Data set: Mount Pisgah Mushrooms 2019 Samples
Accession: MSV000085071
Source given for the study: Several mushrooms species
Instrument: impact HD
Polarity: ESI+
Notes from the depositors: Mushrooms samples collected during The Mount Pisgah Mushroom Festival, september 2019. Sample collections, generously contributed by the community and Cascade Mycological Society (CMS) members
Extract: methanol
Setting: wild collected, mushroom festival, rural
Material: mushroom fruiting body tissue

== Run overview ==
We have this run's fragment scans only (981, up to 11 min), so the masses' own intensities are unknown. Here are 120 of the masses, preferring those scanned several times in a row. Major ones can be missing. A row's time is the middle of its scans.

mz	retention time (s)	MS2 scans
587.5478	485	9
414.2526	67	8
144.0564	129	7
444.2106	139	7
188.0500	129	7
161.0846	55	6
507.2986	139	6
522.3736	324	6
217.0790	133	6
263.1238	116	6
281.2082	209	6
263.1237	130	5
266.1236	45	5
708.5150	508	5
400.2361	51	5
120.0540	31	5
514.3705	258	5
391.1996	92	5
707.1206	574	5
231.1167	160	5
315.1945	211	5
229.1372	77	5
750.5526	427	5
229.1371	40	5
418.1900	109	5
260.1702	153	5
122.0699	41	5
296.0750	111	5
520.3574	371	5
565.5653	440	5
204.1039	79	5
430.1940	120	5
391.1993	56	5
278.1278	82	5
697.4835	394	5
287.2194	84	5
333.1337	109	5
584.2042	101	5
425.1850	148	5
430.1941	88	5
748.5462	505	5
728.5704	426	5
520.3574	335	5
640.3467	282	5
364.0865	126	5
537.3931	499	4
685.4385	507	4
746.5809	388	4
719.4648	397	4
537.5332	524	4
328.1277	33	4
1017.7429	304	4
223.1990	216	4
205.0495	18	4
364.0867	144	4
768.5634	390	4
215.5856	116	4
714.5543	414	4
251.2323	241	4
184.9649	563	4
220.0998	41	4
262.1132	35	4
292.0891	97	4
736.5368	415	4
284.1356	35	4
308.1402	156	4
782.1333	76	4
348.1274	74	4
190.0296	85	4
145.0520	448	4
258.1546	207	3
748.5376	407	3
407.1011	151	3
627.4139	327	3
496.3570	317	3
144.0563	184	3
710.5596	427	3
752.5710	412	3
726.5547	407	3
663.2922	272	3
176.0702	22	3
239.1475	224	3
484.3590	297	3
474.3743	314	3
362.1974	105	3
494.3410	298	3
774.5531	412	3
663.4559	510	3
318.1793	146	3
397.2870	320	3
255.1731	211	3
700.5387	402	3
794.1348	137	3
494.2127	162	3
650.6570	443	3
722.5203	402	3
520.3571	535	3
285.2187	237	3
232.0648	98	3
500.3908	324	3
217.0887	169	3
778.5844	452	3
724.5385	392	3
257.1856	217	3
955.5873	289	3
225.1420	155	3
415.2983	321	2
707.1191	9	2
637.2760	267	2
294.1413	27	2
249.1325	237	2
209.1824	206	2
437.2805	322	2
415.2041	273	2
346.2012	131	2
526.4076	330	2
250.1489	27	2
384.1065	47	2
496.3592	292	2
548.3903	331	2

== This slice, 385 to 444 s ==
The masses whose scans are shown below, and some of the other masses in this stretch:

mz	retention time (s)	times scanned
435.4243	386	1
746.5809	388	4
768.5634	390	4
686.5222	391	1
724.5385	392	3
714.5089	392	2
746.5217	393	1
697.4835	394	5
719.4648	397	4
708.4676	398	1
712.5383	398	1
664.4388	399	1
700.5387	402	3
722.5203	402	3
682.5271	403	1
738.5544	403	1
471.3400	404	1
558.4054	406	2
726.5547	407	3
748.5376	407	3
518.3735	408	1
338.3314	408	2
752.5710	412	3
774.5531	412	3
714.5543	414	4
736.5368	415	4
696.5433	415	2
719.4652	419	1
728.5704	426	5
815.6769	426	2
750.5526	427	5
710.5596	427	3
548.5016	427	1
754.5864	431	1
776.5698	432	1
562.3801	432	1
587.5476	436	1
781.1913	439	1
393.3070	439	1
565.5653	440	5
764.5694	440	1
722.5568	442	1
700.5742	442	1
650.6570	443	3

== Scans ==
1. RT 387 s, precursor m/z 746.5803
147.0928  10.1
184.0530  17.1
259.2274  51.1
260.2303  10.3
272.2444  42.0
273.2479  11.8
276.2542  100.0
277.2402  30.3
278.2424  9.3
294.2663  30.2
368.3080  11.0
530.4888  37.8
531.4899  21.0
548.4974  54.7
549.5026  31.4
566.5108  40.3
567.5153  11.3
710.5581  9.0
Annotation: Tentative composition C41H80NO10+.

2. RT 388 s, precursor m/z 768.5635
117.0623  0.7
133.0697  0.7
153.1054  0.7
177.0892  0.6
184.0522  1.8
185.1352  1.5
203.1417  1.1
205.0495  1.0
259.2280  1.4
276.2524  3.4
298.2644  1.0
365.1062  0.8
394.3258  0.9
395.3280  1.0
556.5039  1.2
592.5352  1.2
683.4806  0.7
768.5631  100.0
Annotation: Tentative composition C43H78NO10+. A better scan would help confirm this.

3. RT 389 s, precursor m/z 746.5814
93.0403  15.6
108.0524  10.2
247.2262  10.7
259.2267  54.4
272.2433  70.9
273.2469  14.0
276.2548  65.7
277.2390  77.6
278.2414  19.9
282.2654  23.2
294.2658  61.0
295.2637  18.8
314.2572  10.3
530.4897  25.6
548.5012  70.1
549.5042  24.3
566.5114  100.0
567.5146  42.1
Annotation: Tentatively the lipid HexCer 35:1;O4 (C41H79NO10, [M+H]+).

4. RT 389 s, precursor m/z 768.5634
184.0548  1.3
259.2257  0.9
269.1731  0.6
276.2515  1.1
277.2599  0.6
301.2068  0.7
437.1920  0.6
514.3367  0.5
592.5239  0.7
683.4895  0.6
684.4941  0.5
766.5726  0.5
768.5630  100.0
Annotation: Comes out with scan 3, and together they fit one molecule, C41H79NO10, as [M+H]+ there and [M+Na]+ here. From this scan alone: Tentative composition C43H78NO10+. A better scan would help confirm this.

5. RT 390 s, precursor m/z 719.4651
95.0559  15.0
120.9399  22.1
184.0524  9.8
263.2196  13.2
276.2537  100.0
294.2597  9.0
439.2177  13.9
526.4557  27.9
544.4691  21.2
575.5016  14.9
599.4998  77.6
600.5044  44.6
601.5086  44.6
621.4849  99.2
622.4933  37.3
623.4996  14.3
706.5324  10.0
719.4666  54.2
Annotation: Neutral losses: H3PO4 to 621.4849. The ion is C39H69NaO8P+.

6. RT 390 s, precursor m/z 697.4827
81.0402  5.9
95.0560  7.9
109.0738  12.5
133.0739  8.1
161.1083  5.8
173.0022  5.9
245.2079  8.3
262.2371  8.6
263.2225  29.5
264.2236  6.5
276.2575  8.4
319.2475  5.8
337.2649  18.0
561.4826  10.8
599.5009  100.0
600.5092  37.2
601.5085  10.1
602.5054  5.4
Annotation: Likely formula C39H69O8P ([M+H]+, ion C39H70O8P+). Likely class: Glycerophospholipids.

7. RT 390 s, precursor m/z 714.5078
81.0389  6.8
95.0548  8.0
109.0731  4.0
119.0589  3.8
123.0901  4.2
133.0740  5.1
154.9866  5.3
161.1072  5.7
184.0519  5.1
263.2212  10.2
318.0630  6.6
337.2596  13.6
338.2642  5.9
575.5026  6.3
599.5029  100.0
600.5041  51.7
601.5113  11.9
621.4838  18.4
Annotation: Elutes with scan 6, and together they fit one molecule, C39H69O8P, as [M+H]+ there and [M+NH4]+ here. The ion is then C39H73NO8P+.

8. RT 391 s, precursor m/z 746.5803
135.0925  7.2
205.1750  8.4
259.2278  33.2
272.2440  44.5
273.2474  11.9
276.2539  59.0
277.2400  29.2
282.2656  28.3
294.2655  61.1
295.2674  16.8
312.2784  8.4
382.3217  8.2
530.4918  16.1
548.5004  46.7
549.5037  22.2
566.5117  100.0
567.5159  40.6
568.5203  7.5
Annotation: Tentatively the lipid HexCer 35:1;O4 (C41H79NO10, [M+H]+).

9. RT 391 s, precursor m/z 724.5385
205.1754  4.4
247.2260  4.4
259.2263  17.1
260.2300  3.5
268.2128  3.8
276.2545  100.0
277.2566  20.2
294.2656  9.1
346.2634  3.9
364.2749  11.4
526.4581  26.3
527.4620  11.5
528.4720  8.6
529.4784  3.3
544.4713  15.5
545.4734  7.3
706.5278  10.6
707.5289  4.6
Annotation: Neutral losses: H2O to 706.5278, C6H12O6 to 544.4713. Likely formula C41H73NO9 ([M+H]+, ion C41H74NO9+).

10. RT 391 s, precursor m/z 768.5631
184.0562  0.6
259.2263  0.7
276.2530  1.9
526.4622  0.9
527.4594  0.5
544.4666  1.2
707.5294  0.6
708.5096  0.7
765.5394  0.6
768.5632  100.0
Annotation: Appears at about the same time as scan 3, and together they fit one molecule, C41H79NO10, as [M+H]+ there and [M+Na]+ here. From this scan alone: Tentative composition C43H78NO10+. A better scan would help confirm this.

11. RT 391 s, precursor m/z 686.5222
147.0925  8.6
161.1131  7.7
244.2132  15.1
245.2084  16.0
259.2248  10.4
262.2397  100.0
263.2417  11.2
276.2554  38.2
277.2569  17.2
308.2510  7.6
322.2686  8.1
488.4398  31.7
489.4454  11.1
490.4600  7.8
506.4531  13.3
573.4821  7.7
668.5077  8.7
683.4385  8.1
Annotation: The ion is C38H72NO9+. A better scan would help confirm this.

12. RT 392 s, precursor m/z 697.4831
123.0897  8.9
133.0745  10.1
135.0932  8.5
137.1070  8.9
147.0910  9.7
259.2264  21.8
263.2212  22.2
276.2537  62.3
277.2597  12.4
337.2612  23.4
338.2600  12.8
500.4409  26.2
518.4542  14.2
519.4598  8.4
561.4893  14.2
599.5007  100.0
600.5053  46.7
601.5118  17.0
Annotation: Probably PA 36:4, C39H69O8P, as [M+H]+.

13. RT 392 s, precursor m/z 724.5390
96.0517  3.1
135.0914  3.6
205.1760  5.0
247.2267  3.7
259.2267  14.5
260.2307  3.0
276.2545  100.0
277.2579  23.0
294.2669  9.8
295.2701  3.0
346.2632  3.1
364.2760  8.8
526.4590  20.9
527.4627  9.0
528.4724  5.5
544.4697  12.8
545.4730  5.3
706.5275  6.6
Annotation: Likely formula C41H73NO9 ([M+H]+, ion C41H74NO9+).

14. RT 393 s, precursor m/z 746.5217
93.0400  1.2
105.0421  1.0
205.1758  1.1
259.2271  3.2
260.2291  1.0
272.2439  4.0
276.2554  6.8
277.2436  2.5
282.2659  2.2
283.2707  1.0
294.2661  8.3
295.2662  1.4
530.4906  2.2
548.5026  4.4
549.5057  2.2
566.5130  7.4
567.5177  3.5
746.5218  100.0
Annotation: Appears at about the same time as scan 9, and the two masses fit one molecule, C41H73NO9, as [M+H]+ there and [M+Na]+ here. So this ion is probably C41H73NNaO9+.

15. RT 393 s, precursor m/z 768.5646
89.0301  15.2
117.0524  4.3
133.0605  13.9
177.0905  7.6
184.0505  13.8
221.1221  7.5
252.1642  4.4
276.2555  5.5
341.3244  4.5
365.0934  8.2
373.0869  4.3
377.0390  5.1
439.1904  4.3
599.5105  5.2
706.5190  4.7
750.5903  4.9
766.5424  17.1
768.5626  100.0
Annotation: Comes out with scan 3, and together they fit one molecule, C41H79NO10, as [M+H]+ there and [M+Na]+ here. From this scan alone: Tentative composition C43H78NO10+. A better scan would help confirm this.

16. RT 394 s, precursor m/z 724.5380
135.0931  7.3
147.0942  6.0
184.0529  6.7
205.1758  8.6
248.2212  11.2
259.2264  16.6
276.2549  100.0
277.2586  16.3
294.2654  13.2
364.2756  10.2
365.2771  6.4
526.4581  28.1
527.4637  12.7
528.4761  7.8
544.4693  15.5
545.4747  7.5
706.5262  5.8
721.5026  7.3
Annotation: Tentative composition C41H74NO9+.

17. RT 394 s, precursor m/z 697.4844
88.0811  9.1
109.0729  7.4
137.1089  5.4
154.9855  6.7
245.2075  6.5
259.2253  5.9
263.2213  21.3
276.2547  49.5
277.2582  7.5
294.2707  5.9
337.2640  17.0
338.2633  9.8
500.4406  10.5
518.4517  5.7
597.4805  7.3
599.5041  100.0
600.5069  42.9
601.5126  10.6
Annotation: Neutral losses: H3PO4 to 599.5041. Probably PA 36:4, C39H69O8P, as [M+H]+.

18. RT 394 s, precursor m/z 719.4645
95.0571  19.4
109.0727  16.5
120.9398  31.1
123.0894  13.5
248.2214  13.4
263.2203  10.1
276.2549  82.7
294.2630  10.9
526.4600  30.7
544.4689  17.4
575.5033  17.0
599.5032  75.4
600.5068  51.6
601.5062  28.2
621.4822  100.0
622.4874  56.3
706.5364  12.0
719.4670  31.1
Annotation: Appears at about the same time as scan 12, and together they fit one molecule, C39H69O8P, as [M+H]+ there and [M+Na]+ here. So this ion is probably C39H69NaO8P+.

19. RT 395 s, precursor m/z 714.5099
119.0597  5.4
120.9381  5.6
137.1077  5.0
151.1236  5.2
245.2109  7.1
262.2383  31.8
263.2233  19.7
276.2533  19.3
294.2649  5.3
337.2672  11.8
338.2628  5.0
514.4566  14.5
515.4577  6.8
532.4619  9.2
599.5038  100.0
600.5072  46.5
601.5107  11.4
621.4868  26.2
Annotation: Elutes with scan 12, and together they fit one molecule, C39H69O8P, as [M+H]+ there and [M+NH4]+ here. That would make the ion C39H73NO8P+.

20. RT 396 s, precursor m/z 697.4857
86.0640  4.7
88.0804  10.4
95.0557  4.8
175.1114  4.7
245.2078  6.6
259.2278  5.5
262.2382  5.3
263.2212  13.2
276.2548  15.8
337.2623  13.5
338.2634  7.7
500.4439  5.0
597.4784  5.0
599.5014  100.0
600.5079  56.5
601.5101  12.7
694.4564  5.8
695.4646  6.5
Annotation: Probably PA 36:4, C39H69O8P, as [M+H]+.

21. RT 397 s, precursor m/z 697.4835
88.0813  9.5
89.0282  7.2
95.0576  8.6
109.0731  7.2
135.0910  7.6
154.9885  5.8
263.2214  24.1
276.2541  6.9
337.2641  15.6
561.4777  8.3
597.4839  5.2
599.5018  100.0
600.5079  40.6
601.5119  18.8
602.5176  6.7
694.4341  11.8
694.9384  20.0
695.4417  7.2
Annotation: Likely formula C39H69O8P ([M+H]+, ion C39H70O8P+).

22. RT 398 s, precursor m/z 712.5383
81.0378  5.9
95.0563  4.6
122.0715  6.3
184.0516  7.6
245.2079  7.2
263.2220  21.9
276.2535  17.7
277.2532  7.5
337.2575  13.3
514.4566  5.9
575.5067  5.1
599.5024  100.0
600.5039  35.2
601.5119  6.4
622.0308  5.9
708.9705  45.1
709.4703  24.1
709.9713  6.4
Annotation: Probably HexCer 34:3;O3, C40H73NO9, as [M+H]+. A better scan would help confirm this.

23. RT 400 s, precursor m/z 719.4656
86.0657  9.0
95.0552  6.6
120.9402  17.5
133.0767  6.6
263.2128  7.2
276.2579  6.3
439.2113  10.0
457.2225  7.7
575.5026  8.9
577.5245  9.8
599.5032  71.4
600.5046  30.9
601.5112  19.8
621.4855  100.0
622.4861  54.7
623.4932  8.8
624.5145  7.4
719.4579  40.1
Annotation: Elutes with scan 12, and together they fit one molecule, C39H69O8P, as [M+H]+ there and [M+Na]+ here. That would make the ion C39H69NaO8P+.

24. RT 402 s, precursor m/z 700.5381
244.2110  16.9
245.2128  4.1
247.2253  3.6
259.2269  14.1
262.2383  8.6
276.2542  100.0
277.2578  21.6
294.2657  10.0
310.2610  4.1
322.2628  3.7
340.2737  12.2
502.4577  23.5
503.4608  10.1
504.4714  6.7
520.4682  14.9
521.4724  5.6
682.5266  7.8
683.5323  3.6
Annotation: Tentatively the lipid HexCer 33:2;O3 (C39H73NO9, [M+H]+).

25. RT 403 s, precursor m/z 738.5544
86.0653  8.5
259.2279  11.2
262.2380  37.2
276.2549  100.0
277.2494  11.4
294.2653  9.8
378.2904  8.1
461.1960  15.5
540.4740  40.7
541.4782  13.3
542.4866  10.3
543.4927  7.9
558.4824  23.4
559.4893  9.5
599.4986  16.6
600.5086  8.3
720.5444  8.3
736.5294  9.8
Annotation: Likely formula C42H75NO9 ([M+H]+, ion C42H76NO9+).

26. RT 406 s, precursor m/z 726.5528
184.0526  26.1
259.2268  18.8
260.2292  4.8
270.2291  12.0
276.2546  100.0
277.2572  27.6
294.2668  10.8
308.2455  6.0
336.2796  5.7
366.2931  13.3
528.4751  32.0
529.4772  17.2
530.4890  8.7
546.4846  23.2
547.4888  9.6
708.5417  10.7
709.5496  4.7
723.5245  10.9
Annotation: Neutral losses: H2O to 708.5417. Probably HexCer 35:3;O3, C41H75NO9, as [M+H]+. A better scan would help confirm this.

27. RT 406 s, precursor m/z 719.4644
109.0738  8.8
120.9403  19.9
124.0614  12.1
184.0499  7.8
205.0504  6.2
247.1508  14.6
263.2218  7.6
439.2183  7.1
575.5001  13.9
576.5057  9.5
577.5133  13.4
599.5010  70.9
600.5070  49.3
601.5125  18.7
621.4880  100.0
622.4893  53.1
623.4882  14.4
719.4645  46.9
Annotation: This mass peaks at the same time as that of scan 12, and the two masses fit one molecule, C39H69O8P, as [M+H]+ there and [M+Na]+ here. The ion is then C39H69NaO8P+.

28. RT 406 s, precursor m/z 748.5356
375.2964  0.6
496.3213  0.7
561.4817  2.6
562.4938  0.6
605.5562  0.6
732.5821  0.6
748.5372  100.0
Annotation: Appears at about the same time as scan 26, and together they fit one molecule, C41H75NO9, as [M+H]+ there and [M+Na]+ here. That would make the ion C41H75NNaO9+.

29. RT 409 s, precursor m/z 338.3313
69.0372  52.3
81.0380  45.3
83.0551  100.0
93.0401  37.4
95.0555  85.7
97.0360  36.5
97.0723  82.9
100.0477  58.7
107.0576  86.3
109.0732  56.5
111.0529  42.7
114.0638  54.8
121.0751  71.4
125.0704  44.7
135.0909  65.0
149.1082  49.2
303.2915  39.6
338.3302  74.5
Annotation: By mass alone: 135.0909 C8H11N2+.

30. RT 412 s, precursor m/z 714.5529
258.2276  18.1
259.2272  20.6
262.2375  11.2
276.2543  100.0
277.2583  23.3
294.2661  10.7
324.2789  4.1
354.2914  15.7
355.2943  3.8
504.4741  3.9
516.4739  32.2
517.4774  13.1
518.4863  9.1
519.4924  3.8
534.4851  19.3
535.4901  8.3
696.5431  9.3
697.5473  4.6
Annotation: Neutral losses: C6H12O6 to 534.4851. Probably HexCer 34:2;O3, C40H75NO9, as [M+H]+.

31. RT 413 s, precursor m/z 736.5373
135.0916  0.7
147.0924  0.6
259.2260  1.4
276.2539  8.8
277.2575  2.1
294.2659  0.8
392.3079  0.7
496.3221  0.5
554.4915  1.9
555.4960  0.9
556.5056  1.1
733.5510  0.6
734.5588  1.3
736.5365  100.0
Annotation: Comes out with scan 30, and together they fit one molecule, C40H75NO9, as [M+H]+ there and [M+Na]+ here. Tentatively the lipid HexCer 34:2;O3 (C40H75NO9, [M+Na]+). This ion alone may not settle the call.

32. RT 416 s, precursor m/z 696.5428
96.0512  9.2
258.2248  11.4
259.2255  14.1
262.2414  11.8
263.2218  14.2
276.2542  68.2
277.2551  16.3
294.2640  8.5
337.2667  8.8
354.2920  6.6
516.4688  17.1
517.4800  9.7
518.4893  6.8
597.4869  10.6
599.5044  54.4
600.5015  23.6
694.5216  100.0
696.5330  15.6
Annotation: Comes out with scan 30, and together they fit one molecule, C40H75NO9, as [M+H]+ there and [M+H-H2O]+ here. That would make the ion C40H74NO8+.

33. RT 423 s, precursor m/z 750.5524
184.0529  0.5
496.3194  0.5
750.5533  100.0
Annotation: Tentative composition C41H77NNaO9+. A better scan would help confirm this.

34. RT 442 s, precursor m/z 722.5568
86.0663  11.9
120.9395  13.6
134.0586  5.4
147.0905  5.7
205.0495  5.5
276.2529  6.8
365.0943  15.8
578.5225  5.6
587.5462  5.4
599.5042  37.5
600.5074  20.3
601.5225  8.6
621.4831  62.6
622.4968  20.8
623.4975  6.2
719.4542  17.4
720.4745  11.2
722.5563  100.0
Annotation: Tentatively the lipid HexCer 34:1;O2 (C40H77NO8, [M+Na]+). This ion alone may not settle the call.

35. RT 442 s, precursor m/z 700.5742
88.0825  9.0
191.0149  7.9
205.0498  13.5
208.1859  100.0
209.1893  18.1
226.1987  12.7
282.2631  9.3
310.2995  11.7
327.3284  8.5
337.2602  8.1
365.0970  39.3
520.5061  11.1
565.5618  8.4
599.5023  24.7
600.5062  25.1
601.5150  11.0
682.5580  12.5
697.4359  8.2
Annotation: Appears at about the same time as scan 34, and together they fit one molecule, C40H77NO8, as [M+Na]+ there and [M+H]+ here. The ion is then C40H78NO8+.

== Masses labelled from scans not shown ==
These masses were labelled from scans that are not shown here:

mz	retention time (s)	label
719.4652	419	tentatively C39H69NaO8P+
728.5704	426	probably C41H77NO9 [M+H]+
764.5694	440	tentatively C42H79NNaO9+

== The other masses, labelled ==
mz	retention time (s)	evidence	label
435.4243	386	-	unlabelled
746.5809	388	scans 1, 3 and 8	tentatively HexCer 35:1;O4, C41H79NO10 [M+H]+
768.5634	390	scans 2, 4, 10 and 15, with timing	tentatively C43H78NO10+, though it may just be [M+Na]+ of the molecule that gives 746.5809 (tentatively HexCer 35:1;O4)
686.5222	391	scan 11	probably C38H72NO9+
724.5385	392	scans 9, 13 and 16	probably C41H73NO9 [M+H]+
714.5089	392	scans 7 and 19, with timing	probably [M+NH4]+ of the molecule that gives 697.4835 (likely PA 36:4)
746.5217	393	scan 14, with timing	probably [M+Na]+ of the molecule that gives 724.5385 (C41H73NO9)
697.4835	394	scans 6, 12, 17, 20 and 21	likely PA 36:4, C39H69O8P [M+H]+
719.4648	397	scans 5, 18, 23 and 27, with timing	probably [M+Na]+ of the molecule that gives 697.4835 (likely PA 36:4)
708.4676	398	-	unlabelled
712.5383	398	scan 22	likely HexCer 34:3;O3, C40H73NO9 [M+H]+
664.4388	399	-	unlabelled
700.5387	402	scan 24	tentatively HexCer 33:2;O3, C39H73NO9 [M+H]+
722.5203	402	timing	probably [M+Na]+ of the molecule that gives 700.5387 (tentatively HexCer 33:2;O3)
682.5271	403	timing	probably [M+H-H2O]+ of the molecule that gives 700.5387 (tentatively HexCer 33:2;O3)
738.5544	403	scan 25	probably C42H75NO9 [M+H]+
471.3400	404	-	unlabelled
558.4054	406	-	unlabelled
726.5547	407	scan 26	likely HexCer 35:3;O3, C41H75NO9 [M+H]+
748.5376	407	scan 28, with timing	probably [M+Na]+ of the molecule that gives 726.5547 (likely HexCer 35:3;O3)
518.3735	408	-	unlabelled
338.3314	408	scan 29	unlabelled
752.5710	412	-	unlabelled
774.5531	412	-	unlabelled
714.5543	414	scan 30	likely HexCer 34:2;O3, C40H75NO9 [M+H]+
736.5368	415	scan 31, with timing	probably [M+Na]+ of the molecule that gives 714.5543 (likely HexCer 34:2;O3)
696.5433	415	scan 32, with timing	probably [M+H-H2O]+ of the molecule that gives 714.5543 (likely HexCer 34:2;O3)
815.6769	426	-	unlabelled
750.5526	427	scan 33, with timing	probably [M+Na]+ of the molecule that gives 728.5704 (C41H77NO9)
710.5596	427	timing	probably [M+H-H2O]+ of the molecule that gives 728.5704 (C41H77NO9)
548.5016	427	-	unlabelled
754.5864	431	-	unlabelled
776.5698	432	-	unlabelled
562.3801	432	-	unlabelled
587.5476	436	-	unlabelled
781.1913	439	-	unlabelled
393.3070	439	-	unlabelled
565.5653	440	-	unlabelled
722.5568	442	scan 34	tentatively HexCer 34:1;O2, C40H77NO8 [M+Na]+
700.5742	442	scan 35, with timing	probably [M+H]+ of the molecule that gives 722.5568 (tentatively HexCer 34:1;O2)
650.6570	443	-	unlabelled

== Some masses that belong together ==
- At 392 s, 2 masses probably come from one molecule, C41H73NO9: 724.5385 [M+H]+ and 746.5217 [M+Na]+.
- At 394 s, 3 masses probably come from one molecule, likely PA 36:4 (C39H69O8P): 697.4835 [M+H]+, 719.4648 [M+Na]+ and 714.5089 [M+NH4]+.
- At 402 s, 3 masses probably come from one molecule, tentatively HexCer 33:2;O3 (C39H73NO9): 700.5387 [M+H]+, 722.5203 [M+Na]+ and 682.5271 [M+H-H2O]+.
- At 407 s, 2 masses probably come from one molecule, likely HexCer 35:3;O3 (C41H75NO9): 726.5547 [M+H]+ and 748.5376 [M+Na]+.
- At 414 s, 3 masses probably come from one molecule, likely HexCer 34:2;O3 (C40H75NO9): 714.5543 [M+H]+, 736.5368 [M+Na]+ and 696.5433 [M+H-H2O]+.
- At 426 s, 3 masses probably come from one molecule, C41H77NO9: 728.5704 [M+H]+, 750.5526 [M+Na]+ and 710.5596 [M+H-H2O]+.
- At 442 s, 2 masses probably come from one molecule, tentatively HexCer 34:1;O2 (C40H77NO8): 722.5568 [M+Na]+ and 700.5742 [M+H]+.